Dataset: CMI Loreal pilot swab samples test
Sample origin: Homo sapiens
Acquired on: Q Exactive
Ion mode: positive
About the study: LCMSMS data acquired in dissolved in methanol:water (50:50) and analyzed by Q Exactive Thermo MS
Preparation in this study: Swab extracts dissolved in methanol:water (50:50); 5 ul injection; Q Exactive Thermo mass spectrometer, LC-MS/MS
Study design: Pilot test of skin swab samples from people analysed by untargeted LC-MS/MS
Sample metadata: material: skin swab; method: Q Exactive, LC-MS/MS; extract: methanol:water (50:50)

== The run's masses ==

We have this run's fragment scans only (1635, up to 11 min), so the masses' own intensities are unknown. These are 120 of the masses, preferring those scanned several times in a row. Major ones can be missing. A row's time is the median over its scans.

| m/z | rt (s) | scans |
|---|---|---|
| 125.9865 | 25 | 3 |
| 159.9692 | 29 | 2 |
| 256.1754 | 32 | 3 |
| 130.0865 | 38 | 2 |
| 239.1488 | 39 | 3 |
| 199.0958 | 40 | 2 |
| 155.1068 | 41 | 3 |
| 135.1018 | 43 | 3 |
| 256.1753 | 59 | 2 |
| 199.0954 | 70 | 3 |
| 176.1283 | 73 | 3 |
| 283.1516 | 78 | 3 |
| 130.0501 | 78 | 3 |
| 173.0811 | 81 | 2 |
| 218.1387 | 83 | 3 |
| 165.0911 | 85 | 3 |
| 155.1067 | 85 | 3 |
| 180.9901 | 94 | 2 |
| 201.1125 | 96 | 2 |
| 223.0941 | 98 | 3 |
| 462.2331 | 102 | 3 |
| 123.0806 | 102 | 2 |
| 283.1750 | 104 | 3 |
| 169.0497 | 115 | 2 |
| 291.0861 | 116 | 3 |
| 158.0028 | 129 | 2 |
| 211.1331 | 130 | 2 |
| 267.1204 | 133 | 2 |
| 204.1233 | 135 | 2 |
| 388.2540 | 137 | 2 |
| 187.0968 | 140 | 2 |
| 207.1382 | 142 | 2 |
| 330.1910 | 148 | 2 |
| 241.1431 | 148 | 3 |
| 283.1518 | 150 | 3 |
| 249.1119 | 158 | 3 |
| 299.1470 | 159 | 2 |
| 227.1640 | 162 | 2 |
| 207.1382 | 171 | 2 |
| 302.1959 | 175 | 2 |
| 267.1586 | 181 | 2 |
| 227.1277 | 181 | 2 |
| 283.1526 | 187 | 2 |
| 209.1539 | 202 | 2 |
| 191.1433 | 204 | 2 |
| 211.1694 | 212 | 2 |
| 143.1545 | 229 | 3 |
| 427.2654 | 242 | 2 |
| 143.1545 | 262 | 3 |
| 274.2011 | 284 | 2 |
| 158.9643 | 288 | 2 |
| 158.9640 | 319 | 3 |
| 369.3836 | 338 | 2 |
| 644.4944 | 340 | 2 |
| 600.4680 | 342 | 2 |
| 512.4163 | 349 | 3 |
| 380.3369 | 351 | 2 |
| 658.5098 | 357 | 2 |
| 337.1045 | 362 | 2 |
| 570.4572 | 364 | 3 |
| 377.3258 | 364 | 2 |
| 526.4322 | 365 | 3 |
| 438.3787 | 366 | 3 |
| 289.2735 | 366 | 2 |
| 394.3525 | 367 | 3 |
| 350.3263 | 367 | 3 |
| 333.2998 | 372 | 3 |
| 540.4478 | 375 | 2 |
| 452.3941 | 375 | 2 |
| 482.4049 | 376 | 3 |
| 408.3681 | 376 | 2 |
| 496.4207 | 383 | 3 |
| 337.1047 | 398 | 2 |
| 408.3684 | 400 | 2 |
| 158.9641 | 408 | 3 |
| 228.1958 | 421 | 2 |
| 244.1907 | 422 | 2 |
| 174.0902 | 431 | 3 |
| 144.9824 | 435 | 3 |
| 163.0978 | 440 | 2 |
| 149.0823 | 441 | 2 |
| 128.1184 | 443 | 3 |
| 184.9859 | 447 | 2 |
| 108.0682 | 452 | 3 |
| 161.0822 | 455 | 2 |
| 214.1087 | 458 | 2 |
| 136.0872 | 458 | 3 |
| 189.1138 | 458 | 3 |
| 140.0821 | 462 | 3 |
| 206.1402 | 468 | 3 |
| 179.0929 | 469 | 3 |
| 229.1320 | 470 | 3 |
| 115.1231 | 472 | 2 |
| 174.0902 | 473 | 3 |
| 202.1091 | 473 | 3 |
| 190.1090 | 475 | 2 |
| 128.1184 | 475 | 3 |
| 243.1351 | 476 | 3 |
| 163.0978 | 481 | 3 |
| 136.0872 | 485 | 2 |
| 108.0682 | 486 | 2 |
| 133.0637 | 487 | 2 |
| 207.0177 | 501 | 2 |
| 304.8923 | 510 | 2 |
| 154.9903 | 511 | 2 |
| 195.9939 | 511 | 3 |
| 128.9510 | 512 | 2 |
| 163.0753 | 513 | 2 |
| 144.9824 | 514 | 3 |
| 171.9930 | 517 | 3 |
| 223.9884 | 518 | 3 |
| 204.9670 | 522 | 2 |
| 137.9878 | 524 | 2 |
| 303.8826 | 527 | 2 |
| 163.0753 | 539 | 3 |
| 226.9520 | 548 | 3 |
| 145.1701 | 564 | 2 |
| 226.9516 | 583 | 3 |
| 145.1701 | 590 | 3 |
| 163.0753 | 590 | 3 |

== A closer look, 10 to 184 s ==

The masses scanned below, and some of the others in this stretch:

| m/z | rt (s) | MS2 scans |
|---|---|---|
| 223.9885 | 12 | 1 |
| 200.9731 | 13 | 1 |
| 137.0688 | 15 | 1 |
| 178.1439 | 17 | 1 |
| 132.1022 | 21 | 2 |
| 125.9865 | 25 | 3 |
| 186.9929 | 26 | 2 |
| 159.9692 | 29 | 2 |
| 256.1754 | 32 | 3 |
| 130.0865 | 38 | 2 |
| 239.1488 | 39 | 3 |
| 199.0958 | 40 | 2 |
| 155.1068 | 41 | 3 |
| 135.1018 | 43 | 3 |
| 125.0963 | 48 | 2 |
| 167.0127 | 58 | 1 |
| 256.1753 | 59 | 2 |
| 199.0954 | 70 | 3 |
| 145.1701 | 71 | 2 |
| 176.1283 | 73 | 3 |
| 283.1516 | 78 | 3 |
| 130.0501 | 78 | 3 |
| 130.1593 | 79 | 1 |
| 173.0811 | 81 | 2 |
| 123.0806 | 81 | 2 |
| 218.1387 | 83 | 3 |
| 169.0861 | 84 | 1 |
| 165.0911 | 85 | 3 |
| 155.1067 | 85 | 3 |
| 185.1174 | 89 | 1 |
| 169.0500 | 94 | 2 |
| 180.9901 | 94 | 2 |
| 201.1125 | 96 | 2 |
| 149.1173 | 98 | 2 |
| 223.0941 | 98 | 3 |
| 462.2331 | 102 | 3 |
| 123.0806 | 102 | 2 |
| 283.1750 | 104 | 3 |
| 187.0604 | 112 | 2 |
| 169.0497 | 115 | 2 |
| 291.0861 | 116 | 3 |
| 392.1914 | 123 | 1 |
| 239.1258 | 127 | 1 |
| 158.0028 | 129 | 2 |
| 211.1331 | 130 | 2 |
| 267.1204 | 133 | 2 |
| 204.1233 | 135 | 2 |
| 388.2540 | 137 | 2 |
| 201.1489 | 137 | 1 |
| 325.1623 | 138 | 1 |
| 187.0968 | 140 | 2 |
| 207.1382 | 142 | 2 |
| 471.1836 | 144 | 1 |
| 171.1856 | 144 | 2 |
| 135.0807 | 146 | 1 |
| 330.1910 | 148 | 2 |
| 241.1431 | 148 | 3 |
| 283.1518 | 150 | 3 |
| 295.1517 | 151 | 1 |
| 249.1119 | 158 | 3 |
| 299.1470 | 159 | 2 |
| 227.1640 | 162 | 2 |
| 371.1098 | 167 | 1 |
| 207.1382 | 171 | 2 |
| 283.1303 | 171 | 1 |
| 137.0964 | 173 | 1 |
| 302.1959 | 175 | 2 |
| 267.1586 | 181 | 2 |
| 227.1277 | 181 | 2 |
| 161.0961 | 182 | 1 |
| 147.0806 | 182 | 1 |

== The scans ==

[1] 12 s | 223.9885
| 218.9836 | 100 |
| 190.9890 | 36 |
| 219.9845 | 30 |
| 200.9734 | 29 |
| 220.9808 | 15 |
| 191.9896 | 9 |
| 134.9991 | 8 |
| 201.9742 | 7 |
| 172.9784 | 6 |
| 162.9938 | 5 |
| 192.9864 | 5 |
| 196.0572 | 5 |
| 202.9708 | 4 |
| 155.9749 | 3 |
Reads as metal adduct ion. Estimated probability 0.58.

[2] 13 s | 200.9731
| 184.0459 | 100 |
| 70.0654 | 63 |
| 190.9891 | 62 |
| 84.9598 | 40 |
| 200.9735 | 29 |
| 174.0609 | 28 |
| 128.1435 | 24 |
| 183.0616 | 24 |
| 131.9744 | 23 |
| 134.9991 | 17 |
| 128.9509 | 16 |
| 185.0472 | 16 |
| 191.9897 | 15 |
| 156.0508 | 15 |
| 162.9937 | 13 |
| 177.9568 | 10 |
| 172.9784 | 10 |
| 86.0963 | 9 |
Neutral losses: CO to 172.9784.

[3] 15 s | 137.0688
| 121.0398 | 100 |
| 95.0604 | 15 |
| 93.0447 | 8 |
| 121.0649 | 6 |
By mass alone: 95.0604 C5H7N2+, 93.0447 C5H5N2+.

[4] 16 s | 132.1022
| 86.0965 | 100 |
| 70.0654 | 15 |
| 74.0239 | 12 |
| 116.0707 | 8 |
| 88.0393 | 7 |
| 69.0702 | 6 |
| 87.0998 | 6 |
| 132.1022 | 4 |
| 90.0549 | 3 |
[M+H]+ of C6H13NO2; a weak lead is Leucine, CC(C)CC(N)C(=O)O or something close to it. Estimated probability 0.67. Likely class: Carboxylic acids and derivatives.
Peak assignments: 132.1022 = precursor | 116.0707 = C5H10NO2+ (loss of CH4) | 88.0393 = C3H6NO2+ (loss of C3H8) | 86.0965 = C5H12N+ (loss of CH2O2) | 74.0239 = C2H4NO2+ (loss of C4H10) | 70.0654 = C4H8N+ (loss of C2H6O2) | 69.0702 = C5H9+ (loss of CH5NO2)

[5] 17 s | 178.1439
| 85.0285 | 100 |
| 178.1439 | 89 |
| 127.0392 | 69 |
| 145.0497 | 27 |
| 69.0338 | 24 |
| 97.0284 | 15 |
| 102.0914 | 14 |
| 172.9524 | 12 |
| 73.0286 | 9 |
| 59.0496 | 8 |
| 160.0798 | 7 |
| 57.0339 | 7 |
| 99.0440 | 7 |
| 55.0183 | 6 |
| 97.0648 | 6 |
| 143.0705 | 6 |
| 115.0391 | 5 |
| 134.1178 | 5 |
By mass alone: 134.1178 C6H16NO2+, 102.0914 C5H12NO+, 59.0496 C3H7O+.

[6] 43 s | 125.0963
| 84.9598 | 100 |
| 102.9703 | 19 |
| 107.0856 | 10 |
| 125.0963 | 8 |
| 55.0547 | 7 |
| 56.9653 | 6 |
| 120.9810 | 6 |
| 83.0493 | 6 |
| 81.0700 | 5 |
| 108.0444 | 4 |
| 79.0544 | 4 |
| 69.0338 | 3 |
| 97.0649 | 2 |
Ion C8H13O+, likely [M+H]+ of C8H12O; structure open. Much of the strong signal is not assigned to this ion.

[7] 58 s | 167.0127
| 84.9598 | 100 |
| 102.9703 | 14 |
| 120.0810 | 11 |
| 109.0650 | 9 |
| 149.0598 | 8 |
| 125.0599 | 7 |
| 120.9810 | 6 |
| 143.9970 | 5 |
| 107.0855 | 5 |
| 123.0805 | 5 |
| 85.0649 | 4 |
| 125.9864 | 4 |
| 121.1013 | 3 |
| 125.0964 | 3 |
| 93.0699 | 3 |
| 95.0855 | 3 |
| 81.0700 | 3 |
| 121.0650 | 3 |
Likely calcium adduct ion: CaC5H7N2O2+. Estimated probability 0.54.

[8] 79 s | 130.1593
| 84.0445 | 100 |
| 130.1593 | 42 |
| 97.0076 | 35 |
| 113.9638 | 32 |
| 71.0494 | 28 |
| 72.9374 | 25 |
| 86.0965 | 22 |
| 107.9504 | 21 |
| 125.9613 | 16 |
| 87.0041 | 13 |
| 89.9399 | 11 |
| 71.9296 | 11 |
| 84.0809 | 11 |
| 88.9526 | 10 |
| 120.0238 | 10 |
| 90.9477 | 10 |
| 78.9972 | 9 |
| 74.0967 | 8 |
Ion formula probably C8H20N+. Much of the strong signal is not assigned to this ion.

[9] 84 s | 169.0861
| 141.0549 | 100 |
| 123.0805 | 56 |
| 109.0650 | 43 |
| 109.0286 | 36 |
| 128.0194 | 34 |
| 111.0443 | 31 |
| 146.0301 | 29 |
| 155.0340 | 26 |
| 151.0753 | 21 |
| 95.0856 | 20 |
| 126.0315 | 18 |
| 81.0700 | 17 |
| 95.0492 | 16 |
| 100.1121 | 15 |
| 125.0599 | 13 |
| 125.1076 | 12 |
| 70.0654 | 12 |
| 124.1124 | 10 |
Neutral losses: H2O to 151.0753, C2H4 to 141.0549, CH2O2 to 123.0805, C2H4O2 to 109.0650. By mass alone: 141.0549 C7H9O3+, 125.0599 C7H9O2+, 123.0805 C8H11O+, 111.0443 C6H7O2+, 109.0650 C7H9O+, 109.0286 C6H5O2+, 95.0856 C7H11+, 95.0492 C6H7O+, 81.0700 C6H9+.

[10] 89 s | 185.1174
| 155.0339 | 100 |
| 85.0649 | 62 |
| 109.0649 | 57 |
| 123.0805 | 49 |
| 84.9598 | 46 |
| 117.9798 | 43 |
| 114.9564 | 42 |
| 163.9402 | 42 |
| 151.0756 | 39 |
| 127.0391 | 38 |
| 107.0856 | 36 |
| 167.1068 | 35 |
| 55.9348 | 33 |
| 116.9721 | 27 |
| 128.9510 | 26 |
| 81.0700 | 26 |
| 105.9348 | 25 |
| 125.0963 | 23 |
Ion C10H17O3+, likely [M+H]+ of C10H16O3; structure open. Much of the strong signal is not assigned to this ion.

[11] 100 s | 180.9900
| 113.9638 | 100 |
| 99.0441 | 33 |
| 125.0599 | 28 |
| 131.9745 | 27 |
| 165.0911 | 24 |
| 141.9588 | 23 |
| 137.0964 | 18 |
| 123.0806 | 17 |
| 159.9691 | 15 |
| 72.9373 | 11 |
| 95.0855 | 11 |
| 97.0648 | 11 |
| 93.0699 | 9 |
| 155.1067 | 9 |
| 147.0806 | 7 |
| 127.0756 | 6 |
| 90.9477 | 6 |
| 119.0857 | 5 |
No confident match or formula.

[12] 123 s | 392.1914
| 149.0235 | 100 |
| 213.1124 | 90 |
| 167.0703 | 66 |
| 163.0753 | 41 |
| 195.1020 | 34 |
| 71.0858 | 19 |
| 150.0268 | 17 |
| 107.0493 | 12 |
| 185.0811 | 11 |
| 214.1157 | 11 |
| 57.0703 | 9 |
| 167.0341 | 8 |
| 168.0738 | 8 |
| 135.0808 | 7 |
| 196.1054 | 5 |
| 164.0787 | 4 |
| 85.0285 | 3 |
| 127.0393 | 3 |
[M+NH4]+ of C17H26O9; a weak lead is Dihydrosyringin, COc1cc(CCCO)cc(OC)c1OC1OC(CO)C(O)C(O)C1O or something close to it. Estimated probability 0.61. Likely class: Organooxygen compounds.
Peak assignments: 213.1124 = C11H17O4+ | 195.1020 = C11H15O3+ | 185.0811 = C9H13O4+ | 167.0703 = C9H11O3+ | 167.0341 = C8H7O4+ | 163.0753 = C10H11O2+ | 149.0235 = C8H5O3+ | 135.0808 = C9H11O+ | 107.0493 = C7H7O+ | 71.0858 = C5H11+ | 57.0703 = C4H9+

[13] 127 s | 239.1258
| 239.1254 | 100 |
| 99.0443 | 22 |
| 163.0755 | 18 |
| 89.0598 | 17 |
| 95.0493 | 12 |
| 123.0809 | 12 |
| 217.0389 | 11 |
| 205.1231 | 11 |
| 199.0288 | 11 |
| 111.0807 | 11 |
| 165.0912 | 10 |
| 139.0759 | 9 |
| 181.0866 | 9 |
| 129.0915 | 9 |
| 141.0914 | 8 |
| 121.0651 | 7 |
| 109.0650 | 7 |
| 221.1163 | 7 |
Ion formula probably C11H20NaO4+. This spectrum alone may not be enough to confirm it. Estimated probability 0.56.
Peak assignments: 239.1254 = precursor | 165.0912 = C10H13O2+ | 141.0914 = C8H13O2+ (loss of C3H7NaO2) | 139.0759 = C8H11O2+ | 129.0915 = C7H13O2+ | 123.0809 = C8H11O+ | 121.0651 = C8H9O+ | 111.0807 = C7H11O+ | 109.0650 = C7H9O+ | 99.0443 = C5H7O2+ | 95.0493 = C6H7O+ | 89.0598 = C4H9O2+

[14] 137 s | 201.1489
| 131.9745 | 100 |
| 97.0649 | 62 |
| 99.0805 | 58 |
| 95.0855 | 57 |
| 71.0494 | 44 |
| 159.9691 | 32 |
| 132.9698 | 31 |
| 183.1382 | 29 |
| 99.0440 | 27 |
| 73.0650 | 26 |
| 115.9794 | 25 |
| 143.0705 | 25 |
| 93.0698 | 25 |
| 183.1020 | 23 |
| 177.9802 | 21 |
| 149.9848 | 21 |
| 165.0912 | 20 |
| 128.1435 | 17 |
Neutral losses: H2O to 183.1382. By mass alone: 143.0705 C7H11O3+, 128.1435 C8H18N+, 99.0805 C6H11O+, 99.0440 C5H7O2+, 97.0649 C6H9O+, 95.0855 C7H11+, 73.0650 C4H9O+, 71.0494 C4H7O+.

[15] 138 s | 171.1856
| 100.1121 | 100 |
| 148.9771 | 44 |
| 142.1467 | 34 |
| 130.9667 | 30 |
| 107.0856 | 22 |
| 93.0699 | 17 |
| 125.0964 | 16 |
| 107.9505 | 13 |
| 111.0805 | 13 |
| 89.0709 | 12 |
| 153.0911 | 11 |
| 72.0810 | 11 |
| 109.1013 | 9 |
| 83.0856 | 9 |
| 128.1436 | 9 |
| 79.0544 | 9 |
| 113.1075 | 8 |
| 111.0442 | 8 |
Ion C10H23N2+, likely [M+H]+ of C10H22N2; structure open. Estimated probability 0.84.
Peak assignments: 128.1436 = C8H18N+ (loss of C2H5N) | 113.1075 = C6H13N2+ (loss of C4H10) | 100.1121 = C6H14N+ (loss of C4H9N) | 93.0699 = C7H9+ | 83.0856 = C6H11+ (loss of C4H12N2) | 79.0544 = C6H7+ | 72.0810 = C4H10N+ (loss of C6H13N)

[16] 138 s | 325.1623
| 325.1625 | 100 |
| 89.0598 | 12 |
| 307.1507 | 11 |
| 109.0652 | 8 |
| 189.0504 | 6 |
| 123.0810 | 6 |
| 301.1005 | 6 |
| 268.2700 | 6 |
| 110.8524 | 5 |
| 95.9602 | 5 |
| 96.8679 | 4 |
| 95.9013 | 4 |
Ion formula probably C15H26NaO6+. Estimated probability 0.78.
Peak assignments: 325.1625 = precursor | 307.1507 = C15H24NaO5+ (loss of H2O) | 123.0810 = C8H11O+ | 109.0652 = C7H9O+ | 89.0598 = C4H9O2+

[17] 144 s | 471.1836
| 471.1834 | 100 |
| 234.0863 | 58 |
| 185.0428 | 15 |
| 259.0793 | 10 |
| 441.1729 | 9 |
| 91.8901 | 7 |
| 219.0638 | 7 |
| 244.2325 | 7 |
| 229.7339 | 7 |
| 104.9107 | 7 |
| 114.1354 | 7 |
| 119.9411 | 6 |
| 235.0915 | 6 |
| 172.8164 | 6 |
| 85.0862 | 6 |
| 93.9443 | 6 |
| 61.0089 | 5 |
Ion C20H32NaO11+, likely [M+Na]+ of C20H32O11; structure open. This scan alone may not settle the call. Estimated probability 0.91.
Candidates for C20H32O11 [M+Na]+, with the chance of each: COc1cc(OC(CO)COC2OC(CO)C(O)C(O)C2O)c(OC)cc1CCCO (0.24) | COc1cc(CCCO)cc(OC)c1OC(CO)COC1OC(CO)C(O)C(O)C1O (in silico) (0.12) | something else (0.64)
Peak assignments: 471.1834 = precursor | 441.1729 = C19H30NaO10+ (loss of CH2O) | 259.0793 = C9H16NaO7+ | 234.0863 = C11H15NaO4+• | 219.0638 = C10H12NaO4+ | 185.0428 = C6H10NaO5+

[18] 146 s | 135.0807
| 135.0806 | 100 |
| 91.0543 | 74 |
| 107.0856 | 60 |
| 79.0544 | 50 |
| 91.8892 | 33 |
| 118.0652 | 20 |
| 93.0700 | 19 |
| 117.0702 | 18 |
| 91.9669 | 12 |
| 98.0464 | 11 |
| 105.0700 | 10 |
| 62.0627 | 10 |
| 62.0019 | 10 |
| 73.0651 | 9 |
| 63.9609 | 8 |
Ion C9H11O+, likely [M+H]+ of C9H10O; structure open. This scan alone may not settle the call. Estimated probability 0.74.
Candidates for C9H10O [M+H]+, with the chance of each: Hydrocinnamaldehyde, O=CCCc1ccccc1 (0.18) | something else (0.82)
Peak assignments: 135.0806 = precursor | 117.0702 = C9H9+ (loss of H2O) | 107.0856 = C8H11+ (loss of CO) | 105.0700 = C8H9+ (loss of CH2O) | 93.0700 = C7H9+ (loss of C2H2O) | 91.0543 = C7H7+ (loss of C2H4O) | 79.0544 = C6H7+ (loss of C3H4O)

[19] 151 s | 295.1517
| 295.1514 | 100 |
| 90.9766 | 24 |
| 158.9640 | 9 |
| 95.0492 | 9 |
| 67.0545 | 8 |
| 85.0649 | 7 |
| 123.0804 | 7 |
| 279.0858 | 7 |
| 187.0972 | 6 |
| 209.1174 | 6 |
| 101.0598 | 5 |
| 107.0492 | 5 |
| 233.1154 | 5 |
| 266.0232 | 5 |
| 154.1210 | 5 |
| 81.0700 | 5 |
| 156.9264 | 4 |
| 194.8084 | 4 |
Ion formula probably C14H24NaO5+. This ion alone may not settle the call.

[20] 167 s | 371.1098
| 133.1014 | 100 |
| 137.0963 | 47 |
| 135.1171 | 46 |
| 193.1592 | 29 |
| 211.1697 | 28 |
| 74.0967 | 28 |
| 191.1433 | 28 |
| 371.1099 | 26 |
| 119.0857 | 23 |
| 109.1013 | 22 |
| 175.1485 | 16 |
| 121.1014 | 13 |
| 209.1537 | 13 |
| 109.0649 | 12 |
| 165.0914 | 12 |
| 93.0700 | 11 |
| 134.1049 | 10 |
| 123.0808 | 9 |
Ion formula probably C18H20NaO7+. This ion alone may not settle the call. Estimated probability 0.78.
Peak assignments: 371.1099 = precursor | 165.0914 = C10H13O2+ | 137.0963 = C9H13O+ | 135.1171 = C10H15+ | 133.1014 = C10H13+ | 123.0808 = C8H11O+ | 121.1014 = C9H13+ | 119.0857 = C9H11+ | 109.1013 = C8H13+ | 109.0649 = C7H9O+ | 93.0700 = C7H9+

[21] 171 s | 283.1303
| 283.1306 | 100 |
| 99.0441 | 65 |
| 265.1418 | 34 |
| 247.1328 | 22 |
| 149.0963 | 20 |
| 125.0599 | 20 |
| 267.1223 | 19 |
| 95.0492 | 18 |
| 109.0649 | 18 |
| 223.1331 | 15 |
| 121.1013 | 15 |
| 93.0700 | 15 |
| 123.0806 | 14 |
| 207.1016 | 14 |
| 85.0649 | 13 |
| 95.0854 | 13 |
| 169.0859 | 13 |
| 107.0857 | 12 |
Ion C13H24KO4+, likely [M+K]+ of C13H24O4; structure open. This ion alone may not settle the call. Estimated probability 0.77.
Peak assignments: 283.1306 = precursor | 169.0859 = C9H13O3+ | 149.0963 = C10H13O+ | 125.0599 = C7H9O2+ | 123.0806 = C8H11O+ | 121.1013 = C9H13+ | 109.0649 = C7H9O+ | 107.0857 = C8H11+ | 99.0441 = C5H7O2+ | 95.0854 = C7H11+ | 95.0492 = C6H7O+ | 93.0700 = C7H9+ | 85.0649 = C5H9O+

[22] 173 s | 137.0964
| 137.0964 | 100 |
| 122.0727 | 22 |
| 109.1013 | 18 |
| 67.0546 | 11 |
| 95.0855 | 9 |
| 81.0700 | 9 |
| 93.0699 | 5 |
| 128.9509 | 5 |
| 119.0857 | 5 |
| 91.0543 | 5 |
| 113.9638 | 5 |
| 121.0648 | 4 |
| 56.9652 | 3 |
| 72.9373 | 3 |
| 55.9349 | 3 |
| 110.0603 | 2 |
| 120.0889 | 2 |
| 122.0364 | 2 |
Ion C9H13O+, likely [M+H]+ of C9H12O; structure open. Estimated probability 0.74.
Peak assignments: 137.0964 = precursor | 122.0727 = C8H10O+• | 121.0648 = C8H9O+ (loss of CH4) | 119.0857 = C9H11+ (loss of H2O) | 109.1013 = C8H13+ (loss of CO) | 95.0855 = C7H11+ (loss of C2H2O) | 93.0699 = C7H9+ (loss of C2H4O) | 91.0543 = C7H7+ (loss of C2H6O) | 81.0700 = C6H9+ (loss of C3H4O) | 67.0546 = C5H7+ (loss of C4H6O)

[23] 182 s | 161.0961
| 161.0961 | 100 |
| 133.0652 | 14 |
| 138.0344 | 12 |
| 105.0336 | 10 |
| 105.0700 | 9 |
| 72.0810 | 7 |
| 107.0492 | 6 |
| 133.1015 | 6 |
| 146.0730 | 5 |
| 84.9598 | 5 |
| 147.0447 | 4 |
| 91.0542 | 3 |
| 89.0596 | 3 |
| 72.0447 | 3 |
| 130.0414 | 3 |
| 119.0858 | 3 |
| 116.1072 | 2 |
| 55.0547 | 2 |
Ion C11H13O+, likely [M+H]+ of C11H12O; structure open. Estimated probability 0.79.
Peak assignments: 161.0961 = precursor | 146.0730 = C10H10O+• | 133.1015 = C10H13+ (loss of CO) | 133.0652 = C9H9O+ (loss of C2H4) | 119.0858 = C9H11+ (loss of C2H2O) | 107.0492 = C7H7O+ (loss of C4H6) | 105.0700 = C8H9+ (loss of C3H4O) | 105.0336 = C7H5O+ (loss of C4H8) | 91.0542 = C7H7+ (loss of C4H6O) | 55.0547 = C4H7+

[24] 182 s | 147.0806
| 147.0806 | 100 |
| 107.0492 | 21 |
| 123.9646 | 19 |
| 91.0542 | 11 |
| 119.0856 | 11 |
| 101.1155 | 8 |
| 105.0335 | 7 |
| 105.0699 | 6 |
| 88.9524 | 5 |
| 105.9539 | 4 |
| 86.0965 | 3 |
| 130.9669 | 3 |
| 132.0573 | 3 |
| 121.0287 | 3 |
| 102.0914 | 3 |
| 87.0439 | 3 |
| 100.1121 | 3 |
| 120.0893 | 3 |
Neutral losses: CO to 119.0856, C2H2O to 105.0699, C3H6 to 105.0335. By mass alone: 119.0856 C9H11+, 107.0492 C7H7O+, 105.0699 C8H9+, 100.1121 C6H14N+, 91.0542 C7H7+, 86.0965 C5H12N+.

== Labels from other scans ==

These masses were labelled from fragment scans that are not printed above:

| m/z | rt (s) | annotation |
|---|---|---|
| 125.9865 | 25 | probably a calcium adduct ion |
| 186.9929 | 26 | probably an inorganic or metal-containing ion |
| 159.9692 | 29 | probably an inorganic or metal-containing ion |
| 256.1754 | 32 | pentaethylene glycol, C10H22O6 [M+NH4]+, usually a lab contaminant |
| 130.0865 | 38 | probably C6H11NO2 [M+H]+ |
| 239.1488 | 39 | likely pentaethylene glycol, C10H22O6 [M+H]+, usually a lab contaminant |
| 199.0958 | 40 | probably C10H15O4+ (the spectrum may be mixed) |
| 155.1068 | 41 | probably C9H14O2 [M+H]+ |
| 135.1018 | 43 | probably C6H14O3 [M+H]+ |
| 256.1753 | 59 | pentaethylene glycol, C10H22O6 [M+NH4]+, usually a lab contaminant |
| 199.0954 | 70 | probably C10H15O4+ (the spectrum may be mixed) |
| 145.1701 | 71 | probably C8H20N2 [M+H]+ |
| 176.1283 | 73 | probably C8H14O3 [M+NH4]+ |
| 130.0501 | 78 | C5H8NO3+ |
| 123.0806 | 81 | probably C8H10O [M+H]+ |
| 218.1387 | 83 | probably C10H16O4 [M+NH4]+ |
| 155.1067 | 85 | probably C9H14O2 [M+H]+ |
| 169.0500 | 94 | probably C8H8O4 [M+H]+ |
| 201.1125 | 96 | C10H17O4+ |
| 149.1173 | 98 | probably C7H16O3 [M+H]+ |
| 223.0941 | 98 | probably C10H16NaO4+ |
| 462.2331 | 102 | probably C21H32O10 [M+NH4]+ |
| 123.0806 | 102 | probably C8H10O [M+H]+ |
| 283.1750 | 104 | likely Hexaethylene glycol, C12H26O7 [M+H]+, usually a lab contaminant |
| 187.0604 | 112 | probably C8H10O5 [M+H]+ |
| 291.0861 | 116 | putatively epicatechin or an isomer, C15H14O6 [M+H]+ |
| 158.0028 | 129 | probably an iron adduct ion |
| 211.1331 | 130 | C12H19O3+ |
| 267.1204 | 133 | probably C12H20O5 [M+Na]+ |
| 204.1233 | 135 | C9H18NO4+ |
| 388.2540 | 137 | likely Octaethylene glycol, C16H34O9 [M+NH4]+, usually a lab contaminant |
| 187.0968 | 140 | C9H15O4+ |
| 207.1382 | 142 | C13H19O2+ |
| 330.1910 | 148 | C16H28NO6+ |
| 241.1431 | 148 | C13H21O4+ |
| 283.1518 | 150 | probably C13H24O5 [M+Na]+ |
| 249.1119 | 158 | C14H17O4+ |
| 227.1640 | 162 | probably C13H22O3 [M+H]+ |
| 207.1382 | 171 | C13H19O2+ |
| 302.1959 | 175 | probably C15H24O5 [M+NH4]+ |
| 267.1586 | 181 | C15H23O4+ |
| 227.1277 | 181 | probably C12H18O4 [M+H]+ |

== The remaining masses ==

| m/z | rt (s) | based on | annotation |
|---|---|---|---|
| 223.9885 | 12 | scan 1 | probably a metal adduct ion |
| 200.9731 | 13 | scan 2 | not assigned |
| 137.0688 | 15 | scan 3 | not assigned |
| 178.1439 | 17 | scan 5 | not assigned |
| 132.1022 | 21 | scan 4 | tentatively Leucine or an isomer, C6H13NO2 [M+H]+ |
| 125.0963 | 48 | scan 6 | probably C8H12O [M+H]+ (the spectrum may be mixed) |
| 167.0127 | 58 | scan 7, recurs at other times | probably a calcium adduct ion (perhaps background, or a peak's tail) |
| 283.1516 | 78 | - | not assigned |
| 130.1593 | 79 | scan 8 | tentatively C8H20N+ (the spectrum may be mixed) |
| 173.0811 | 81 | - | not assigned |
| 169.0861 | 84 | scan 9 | not assigned |
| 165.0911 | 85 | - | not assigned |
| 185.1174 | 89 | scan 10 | probably C10H16O3 [M+H]+ (the spectrum may be mixed) |
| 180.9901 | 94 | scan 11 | not assigned |
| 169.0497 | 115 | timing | probably [M+H-H2O]+ of the molecule that gives 187.0604 (C8H10O5) |
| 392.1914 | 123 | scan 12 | tentatively Dihydrosyringin or an isomer, C17H26O9 [M+NH4]+ |
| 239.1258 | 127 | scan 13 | tentatively C11H20NaO4+ |
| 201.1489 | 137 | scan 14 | not assigned |
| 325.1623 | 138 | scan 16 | tentatively C15H26NaO6+ |
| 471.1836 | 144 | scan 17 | probably C20H32O11 [M+Na]+ |
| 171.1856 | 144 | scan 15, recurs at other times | probably C10H22N2 [M+H]+ (perhaps background, or a peak's tail) |
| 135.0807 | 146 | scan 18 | probably C9H10O [M+H]+ |
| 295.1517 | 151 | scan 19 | tentatively C14H24NaO5+ |
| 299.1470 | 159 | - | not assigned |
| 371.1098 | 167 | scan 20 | tentatively C18H20NaO7+ |
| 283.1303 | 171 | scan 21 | probably C13H24O4 [M+K]+ |
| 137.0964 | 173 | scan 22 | probably C9H12O [M+H]+ |
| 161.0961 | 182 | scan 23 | probably C11H12O [M+H]+ |
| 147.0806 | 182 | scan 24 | not assigned |

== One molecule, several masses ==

- At 112 s, 2 masses probably come from one molecule, C8H10O5: 187.0604 [M+H]+ and 169.0497 [M+H-H2O]+.